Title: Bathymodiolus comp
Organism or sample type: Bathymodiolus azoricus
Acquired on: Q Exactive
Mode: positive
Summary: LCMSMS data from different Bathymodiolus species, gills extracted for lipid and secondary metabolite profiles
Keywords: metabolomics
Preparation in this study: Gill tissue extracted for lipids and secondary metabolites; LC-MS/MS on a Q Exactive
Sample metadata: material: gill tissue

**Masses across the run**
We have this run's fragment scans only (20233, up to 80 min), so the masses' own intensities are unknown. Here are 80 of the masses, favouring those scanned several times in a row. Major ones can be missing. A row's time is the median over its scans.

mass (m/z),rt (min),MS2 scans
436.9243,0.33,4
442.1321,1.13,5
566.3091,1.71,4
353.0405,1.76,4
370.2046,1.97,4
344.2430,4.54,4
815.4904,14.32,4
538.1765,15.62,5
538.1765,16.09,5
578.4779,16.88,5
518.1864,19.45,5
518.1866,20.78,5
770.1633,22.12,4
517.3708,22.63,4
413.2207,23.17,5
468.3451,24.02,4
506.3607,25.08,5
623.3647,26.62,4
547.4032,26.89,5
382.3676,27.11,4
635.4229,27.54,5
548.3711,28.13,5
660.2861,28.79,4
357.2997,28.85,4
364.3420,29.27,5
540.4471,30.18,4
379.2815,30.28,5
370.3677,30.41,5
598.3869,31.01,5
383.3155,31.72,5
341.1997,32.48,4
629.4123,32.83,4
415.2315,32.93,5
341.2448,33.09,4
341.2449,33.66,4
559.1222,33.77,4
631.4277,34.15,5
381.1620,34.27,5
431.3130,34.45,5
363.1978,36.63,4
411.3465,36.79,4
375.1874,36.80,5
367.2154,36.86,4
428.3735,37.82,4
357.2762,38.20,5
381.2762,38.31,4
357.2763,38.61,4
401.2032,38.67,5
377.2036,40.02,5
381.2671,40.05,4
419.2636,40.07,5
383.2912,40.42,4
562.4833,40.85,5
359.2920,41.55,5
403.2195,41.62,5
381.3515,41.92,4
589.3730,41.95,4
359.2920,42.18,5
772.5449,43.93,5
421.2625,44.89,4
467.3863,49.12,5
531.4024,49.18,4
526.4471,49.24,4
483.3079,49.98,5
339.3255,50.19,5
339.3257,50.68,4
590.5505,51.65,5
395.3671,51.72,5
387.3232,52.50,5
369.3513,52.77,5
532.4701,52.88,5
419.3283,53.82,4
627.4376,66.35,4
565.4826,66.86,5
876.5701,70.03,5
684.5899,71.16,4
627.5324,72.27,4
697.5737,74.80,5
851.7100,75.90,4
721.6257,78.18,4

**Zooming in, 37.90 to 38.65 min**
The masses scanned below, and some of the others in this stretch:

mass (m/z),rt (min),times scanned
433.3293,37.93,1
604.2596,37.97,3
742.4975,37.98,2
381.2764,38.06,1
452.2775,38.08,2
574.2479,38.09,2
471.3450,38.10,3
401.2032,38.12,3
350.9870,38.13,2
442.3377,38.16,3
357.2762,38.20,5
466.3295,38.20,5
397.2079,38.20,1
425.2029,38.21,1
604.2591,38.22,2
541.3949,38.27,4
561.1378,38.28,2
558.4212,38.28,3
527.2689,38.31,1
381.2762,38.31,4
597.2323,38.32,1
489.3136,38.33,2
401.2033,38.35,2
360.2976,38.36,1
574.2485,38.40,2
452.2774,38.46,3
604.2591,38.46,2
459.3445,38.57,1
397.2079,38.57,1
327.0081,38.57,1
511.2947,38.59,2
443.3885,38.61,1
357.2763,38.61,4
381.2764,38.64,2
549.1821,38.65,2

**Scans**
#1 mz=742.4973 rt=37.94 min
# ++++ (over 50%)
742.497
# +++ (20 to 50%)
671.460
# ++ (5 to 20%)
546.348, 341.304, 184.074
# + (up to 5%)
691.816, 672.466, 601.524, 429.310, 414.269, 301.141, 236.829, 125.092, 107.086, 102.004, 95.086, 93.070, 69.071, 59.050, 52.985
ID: Fragments with one fitting formula: 107.086 C8H11+, 93.070 C7H9+.

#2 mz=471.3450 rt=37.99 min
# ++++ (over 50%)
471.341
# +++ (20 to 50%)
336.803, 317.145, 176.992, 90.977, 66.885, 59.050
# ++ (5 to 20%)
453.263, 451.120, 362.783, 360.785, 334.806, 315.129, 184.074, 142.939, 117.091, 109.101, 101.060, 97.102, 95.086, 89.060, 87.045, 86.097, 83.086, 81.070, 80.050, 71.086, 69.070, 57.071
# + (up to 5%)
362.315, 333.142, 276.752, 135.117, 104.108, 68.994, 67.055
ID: Fragments with one fitting formula: 135.117 C10H15+, 117.091 C6H13O2+, 109.101 C8H13+, 104.108 C5H14NO+, 101.060 C5H9O2+, 97.102 C7H13+, 95.086 C7H11+, 89.060 C4H9O2+, 87.045 C4H7O2+, 86.097 C5H12N+, 83.086 C6H11+, 81.070 C6H9+, 71.086 C5H11+, 69.070 C5H9+, 67.055 C5H7+, 59.050 C3H7O+, 57.071 C4H9+. Possible markers: 89.060 (polyethylene glycol unit).

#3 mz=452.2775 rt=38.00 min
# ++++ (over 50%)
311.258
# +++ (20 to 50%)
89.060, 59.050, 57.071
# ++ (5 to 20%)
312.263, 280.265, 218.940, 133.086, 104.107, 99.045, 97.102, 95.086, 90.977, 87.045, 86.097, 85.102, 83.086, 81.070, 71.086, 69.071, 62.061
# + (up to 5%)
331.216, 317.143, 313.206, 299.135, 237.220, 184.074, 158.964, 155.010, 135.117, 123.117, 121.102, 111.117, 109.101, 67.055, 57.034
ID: Fragments are those of a lysophosphatidylethanolamine. Mass fits LPE 16:1, C21H42NO7P, as [M+H]+.
Annotated peaks: 57.071 C4H9+; 59.050 C3H7O+; 62.061 C2H8NO+; 69.071 C5H9+; 71.086 C5H11+; 81.070 C6H9+; 83.086 C6H11+; 85.102 C6H13+; 87.045 C4H7O2+; 89.060 C4H9O2+; 95.086 C7H11+; 97.102 C7H13+; 99.045 C5H7O2+; 109.101 C8H13+; 121.102 C9H13+; 133.086 C6H13O3+; 280.265 C18H34NO+; 311.258 C19H35O3+

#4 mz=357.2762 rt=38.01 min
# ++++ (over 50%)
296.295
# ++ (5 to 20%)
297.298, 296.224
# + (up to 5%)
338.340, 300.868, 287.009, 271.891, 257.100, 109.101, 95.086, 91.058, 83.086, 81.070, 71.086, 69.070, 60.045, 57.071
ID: The ion is C22H38NaO2+. Another ion of the same compound would help confirm this.

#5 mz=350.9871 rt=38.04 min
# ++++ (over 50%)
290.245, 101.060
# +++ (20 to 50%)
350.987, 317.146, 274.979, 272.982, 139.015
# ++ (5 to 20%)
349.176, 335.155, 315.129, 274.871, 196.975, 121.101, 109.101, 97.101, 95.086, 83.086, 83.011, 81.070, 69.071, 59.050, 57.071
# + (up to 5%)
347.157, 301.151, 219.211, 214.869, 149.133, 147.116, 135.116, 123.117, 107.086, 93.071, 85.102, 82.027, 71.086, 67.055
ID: Fragments with one fitting formula: 121.101 C9H13+, 109.101 C8H13+, 101.060 C5H9O2+, 97.101 C7H13+, 95.086 C7H11+, 83.086 C6H11+, 81.070 C6H9+, 69.071 C5H9+, 59.050 C3H7O+, 57.071 C4H9+.

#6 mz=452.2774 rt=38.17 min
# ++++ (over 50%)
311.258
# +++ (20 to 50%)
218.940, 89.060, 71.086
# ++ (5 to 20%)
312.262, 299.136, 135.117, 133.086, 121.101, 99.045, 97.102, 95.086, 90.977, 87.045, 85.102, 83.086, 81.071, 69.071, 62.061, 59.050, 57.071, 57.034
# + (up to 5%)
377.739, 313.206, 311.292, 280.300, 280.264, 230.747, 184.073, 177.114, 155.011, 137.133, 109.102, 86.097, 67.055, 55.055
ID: [M+H]+ of LPE 16:1, C21H42NO7P (rule-based lipid annotation).
Annotated peaks: 55.055 C4H7+; 57.034 C3H5O+; 57.071 C4H9+; 59.050 C3H7O+; 62.061 C2H8NO+; 67.055 C5H7+; 69.071 C5H9+; 71.086 C5H11+; 81.071 C6H9+; 83.086 C6H11+; 85.102 C6H13+; 87.045 C4H7O2+; 89.060 C4H9O2+; 95.086 C7H11+; 97.102 C7H13+; 99.045 C5H7O2+; 109.102 C8H13+; 121.101 C9H13+; 133.086 C6H13O3+; 135.117 C10H15+; 311.258 C19H35O3+

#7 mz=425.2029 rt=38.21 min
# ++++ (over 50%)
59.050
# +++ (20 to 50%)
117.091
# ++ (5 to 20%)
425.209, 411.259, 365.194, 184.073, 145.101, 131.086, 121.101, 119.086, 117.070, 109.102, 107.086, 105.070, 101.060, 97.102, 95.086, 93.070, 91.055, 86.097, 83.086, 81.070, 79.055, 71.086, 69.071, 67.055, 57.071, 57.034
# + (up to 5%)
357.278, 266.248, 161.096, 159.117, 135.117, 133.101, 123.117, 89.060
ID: Fragments with one fitting formula: 145.101 C11H13+, 131.086 C10H11+, 121.101 C9H13+, 119.086 C9H11+, 117.091 C6H13O2+, 117.070 C9H9+, 109.102 C8H13+, 107.086 C8H11+, 105.070 C8H9+, 101.060 C5H9O2+, 97.102 C7H13+, 95.086 C7H11+, 93.070 C7H9+, 91.055 C7H7+, 86.097 C5H12N+, 83.086 C6H11+, 81.070 C6H9+, 79.055 C6H7+, 71.086 C5H11+, 69.071 C5H9+, 67.055 C5H7+.

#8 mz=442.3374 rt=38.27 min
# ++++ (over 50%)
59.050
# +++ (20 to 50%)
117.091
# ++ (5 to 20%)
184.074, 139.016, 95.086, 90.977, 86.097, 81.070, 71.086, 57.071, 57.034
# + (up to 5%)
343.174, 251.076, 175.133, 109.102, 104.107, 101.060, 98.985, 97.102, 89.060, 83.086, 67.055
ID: [M+NH4]+ of C21H44O8: PPG (7), CC(O)COC(C)COC(C)COC(C)COC(C)COC(C)COC(C)CO, or an isomer much like it. Likely class: Organooxygen compounds.
Annotated peaks: 57.034 C3H5O+; 57.071 C4H9+; 59.050 C3H7O+; 71.086 C5H11+; 81.070 C6H9+; 83.086 C6H11+; 95.086 C7H11+; 97.102 C7H13+; 117.091 C6H13O2+; 175.133 C9H19O3+
Ranked candidates for C21H44O8 [M+NH4]+: PPG (7), CC(O)COC(C)COC(C)COC(C)COC(C)COC(C)COC(C)CO, p=0.33; CC(O)COCC(C)OCC(C)OCC(C)OCC(C)OCC(C)OCC(C)O, p=0.06; none of these, p=0.61

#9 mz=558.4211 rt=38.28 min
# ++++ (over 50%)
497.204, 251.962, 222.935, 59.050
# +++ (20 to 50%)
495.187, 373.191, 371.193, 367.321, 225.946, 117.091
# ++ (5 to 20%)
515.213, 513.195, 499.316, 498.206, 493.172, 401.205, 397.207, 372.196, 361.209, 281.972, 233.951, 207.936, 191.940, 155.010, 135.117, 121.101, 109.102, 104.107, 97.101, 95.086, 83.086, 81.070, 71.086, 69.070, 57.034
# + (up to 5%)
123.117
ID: The ion is C27H60NO10+. A better scan would help confirm this. Some main peaks are unassigned, so the spectrum may be mixed.

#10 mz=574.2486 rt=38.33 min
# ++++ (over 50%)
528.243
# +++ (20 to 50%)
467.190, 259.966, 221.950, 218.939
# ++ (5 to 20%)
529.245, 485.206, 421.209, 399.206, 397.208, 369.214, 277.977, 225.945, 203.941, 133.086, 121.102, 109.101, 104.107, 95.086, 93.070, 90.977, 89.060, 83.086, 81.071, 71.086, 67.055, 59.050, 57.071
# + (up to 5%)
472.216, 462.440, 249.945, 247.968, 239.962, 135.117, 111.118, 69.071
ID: Fragments with one fitting formula: 133.086 C6H13O3+, 121.102 C9H13+, 109.101 C8H13+, 104.107 C5H14NO+, 95.086 C7H11+, 93.070 C7H9+, 89.060 C4H9O2+, 83.086 C6H11+, 81.071 C6H9+, 71.086 C5H11+, 67.055 C5H7+, 59.050 C3H7O+. Possible markers: 89.060 (polyethylene glycol unit).

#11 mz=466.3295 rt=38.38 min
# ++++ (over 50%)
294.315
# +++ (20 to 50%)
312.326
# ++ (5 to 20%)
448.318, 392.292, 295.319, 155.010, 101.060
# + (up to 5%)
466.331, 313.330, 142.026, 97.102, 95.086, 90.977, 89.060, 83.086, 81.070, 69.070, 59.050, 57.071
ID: Likely formula C23H48NO6P ([M+H]+, ion C23H49NO6P+). Likely class: Glycerophospholipids.
Annotated peaks: 101.060 C5H9O2+; 155.010 C3H8O5P+; 294.315 C20H40N+; 312.326 C20H42NO+; 448.318 C23H47NO5P+ (loss of H2O); 466.331 C23H49NO6P+ precursor
Ranked candidates for C23H48NO6P [M+H]+: CCCCCCCCC=CCCCCCCCCNCCOP(=O)(O)OCC(O)CO (in silico), p=0.09; none of these, p=0.91

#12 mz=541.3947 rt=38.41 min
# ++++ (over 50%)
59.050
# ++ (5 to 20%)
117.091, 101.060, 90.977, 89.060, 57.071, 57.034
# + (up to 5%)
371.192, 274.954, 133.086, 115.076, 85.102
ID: Tentatively PPG (9), CC(O)COC(C)COC(C)COC(C)COC(C)COC(C)COC(C)COC(C)COC(C)CO (C27H56O10, [M+H]+). Likely class: Organooxygen compounds.
Annotated peaks: 57.034 C3H5O+; 57.071 C4H9+; 59.050 C3H7O+; 89.060 C4H9O2+; 101.060 C5H9O2+; 115.076 C6H11O2+; 117.091 C6H13O2+
Ranked candidates for C27H56O10 [M+H]+: PPG (9), CC(O)COC(C)COC(C)COC(C)COC(C)COC(C)COC(C)COC(C)COC(C)CO, p=0.63; none of these, p=0.37

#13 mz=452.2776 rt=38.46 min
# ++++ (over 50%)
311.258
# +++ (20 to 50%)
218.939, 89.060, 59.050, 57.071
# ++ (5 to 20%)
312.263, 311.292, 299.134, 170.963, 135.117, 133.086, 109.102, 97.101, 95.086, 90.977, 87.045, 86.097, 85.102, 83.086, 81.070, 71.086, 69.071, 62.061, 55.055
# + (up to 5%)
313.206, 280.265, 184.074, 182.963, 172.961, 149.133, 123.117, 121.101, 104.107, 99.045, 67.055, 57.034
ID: Fragments are those of a lysophosphatidylethanolamine. Mass fits LPE 16:1, C21H42NO7P, as [M+H]+.
Annotated peaks: 55.055 C4H7+; 57.071 C4H9+; 59.050 C3H7O+; 62.061 C2H8NO+; 69.071 C5H9+; 71.086 C5H11+; 81.070 C6H9+; 83.086 C6H11+; 85.102 C6H13+; 87.045 C4H7O2+; 89.060 C4H9O2+; 95.086 C7H11+; 97.101 C7H13+; 109.102 C8H13+; 123.117 C9H15+; 133.086 C6H13O3+; 135.117 C10H15+; 280.265 C18H34NO+; 311.258 C19H35O3+

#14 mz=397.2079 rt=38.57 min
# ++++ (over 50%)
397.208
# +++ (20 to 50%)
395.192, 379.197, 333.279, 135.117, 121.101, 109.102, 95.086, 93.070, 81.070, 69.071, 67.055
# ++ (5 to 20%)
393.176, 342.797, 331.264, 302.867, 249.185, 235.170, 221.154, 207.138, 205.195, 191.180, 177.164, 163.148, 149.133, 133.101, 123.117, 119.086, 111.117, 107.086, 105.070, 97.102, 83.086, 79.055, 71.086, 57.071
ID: Ion formula probably C18H29N4O6+. The call may need more than this one scan.
Annotated peaks: 57.071 C4H9+; 67.055 C5H7+; 69.071 C5H9+; 71.086 C5H11+; 79.055 C6H7+; 81.070 C6H9+; 83.086 C6H11+; 93.070 C7H9+; 95.086 C7H11+; 97.102 C7H13+; 105.070 C8H9+; 107.086 C8H11+; 109.102 C8H13+; 111.117 C8H15+; 119.086 C9H11+; 121.101 C9H13+; 123.117 C9H15+; 133.101 C10H13+; 135.117 C10H15+; 149.133 C11H17+; 163.148 C12H19+; 177.164 C13H21+; 191.180 C14H23+; 205.195 C15H25+; 207.138 C13H19O2+; 221.154 C14H21O2+; 235.170 C15H23O2+; 249.185 C16H25O2+; 379.197 C18H27N4O5+ (loss of H2O); 397.208 C18H29N4O6+ precursor

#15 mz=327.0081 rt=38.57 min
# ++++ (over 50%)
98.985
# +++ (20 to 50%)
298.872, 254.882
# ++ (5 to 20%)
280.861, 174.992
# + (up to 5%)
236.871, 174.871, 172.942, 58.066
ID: Ion formula probably C9H19Cl3O4P+.

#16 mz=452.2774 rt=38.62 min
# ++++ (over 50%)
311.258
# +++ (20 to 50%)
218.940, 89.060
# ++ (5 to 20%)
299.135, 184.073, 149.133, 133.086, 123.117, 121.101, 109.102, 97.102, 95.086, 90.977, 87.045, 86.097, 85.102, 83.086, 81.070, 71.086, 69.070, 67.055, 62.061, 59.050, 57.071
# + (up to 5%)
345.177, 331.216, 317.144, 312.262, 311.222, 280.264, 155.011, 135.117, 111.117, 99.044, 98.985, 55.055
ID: The ion is C21H43NO7P+. Likely class: Glycerophospholipids.
Annotated peaks: 55.055 C4H7+; 57.071 C4H9+; 59.050 C3H7O+; 62.061 C2H8NO+; 67.055 C5H7+; 69.070 C5H9+; 71.086 C5H11+; 81.070 C6H9+; 83.086 C6H11+; 85.102 C6H13+; 86.097 C5H12N+; 87.045 C4H7O2+; 89.060 C4H9O2+; 95.086 C7H11+; 97.102 C7H13+; 99.044 C5H7O2+; 109.102 C8H13+; 111.117 C8H15+; 121.101 C9H13+; 123.117 C9H15+; 133.086 C6H13O3+; 135.117 C10H15+; 149.133 C11H17+; 184.073 C5H15NO4P+; 311.258 C19H35O3+

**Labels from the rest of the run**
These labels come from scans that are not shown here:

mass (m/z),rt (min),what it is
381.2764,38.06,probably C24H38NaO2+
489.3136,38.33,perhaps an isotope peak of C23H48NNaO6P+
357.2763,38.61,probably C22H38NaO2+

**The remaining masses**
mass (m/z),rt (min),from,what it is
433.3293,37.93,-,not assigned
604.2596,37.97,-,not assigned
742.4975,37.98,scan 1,not assigned
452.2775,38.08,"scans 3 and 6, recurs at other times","LPE 16:1, C21H42NO7P [M+H]+ (perhaps background, or a peak's tail)"
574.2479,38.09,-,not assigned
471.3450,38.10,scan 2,not assigned
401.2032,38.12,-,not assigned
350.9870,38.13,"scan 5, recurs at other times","not assigned (perhaps background, or a peak's tail)"
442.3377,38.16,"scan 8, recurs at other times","PPG (7) or an isomer, C21H44O8 [M+NH4]+, usually a lab contaminant (perhaps background, or a peak's tail)"
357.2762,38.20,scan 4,probably C22H38NaO2+
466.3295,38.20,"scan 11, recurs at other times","probably C23H48NO6P [M+H]+ (perhaps background, or a peak's tail)"
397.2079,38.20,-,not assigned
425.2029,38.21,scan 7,not assigned
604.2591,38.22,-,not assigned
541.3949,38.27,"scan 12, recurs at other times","tentatively PPG (9), C27H56O10 [M+H]+, usually a lab contaminant (perhaps background, or a peak's tail)"
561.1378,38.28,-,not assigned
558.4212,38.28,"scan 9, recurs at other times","probably C27H60NO10+ (the spectrum may be mixed) (perhaps background, or a peak's tail)"
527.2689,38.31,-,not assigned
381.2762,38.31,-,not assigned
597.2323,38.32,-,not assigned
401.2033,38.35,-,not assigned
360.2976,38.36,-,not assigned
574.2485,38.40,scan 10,not assigned
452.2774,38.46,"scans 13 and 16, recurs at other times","LPE 16:1, C21H42NO7P [M+H]+ (perhaps background, or a peak's tail)"
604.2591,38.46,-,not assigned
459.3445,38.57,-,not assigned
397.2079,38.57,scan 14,tentatively C18H29N4O6+
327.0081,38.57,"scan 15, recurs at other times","tentatively C9H19Cl3O4P+ (perhaps background, or a peak's tail)"
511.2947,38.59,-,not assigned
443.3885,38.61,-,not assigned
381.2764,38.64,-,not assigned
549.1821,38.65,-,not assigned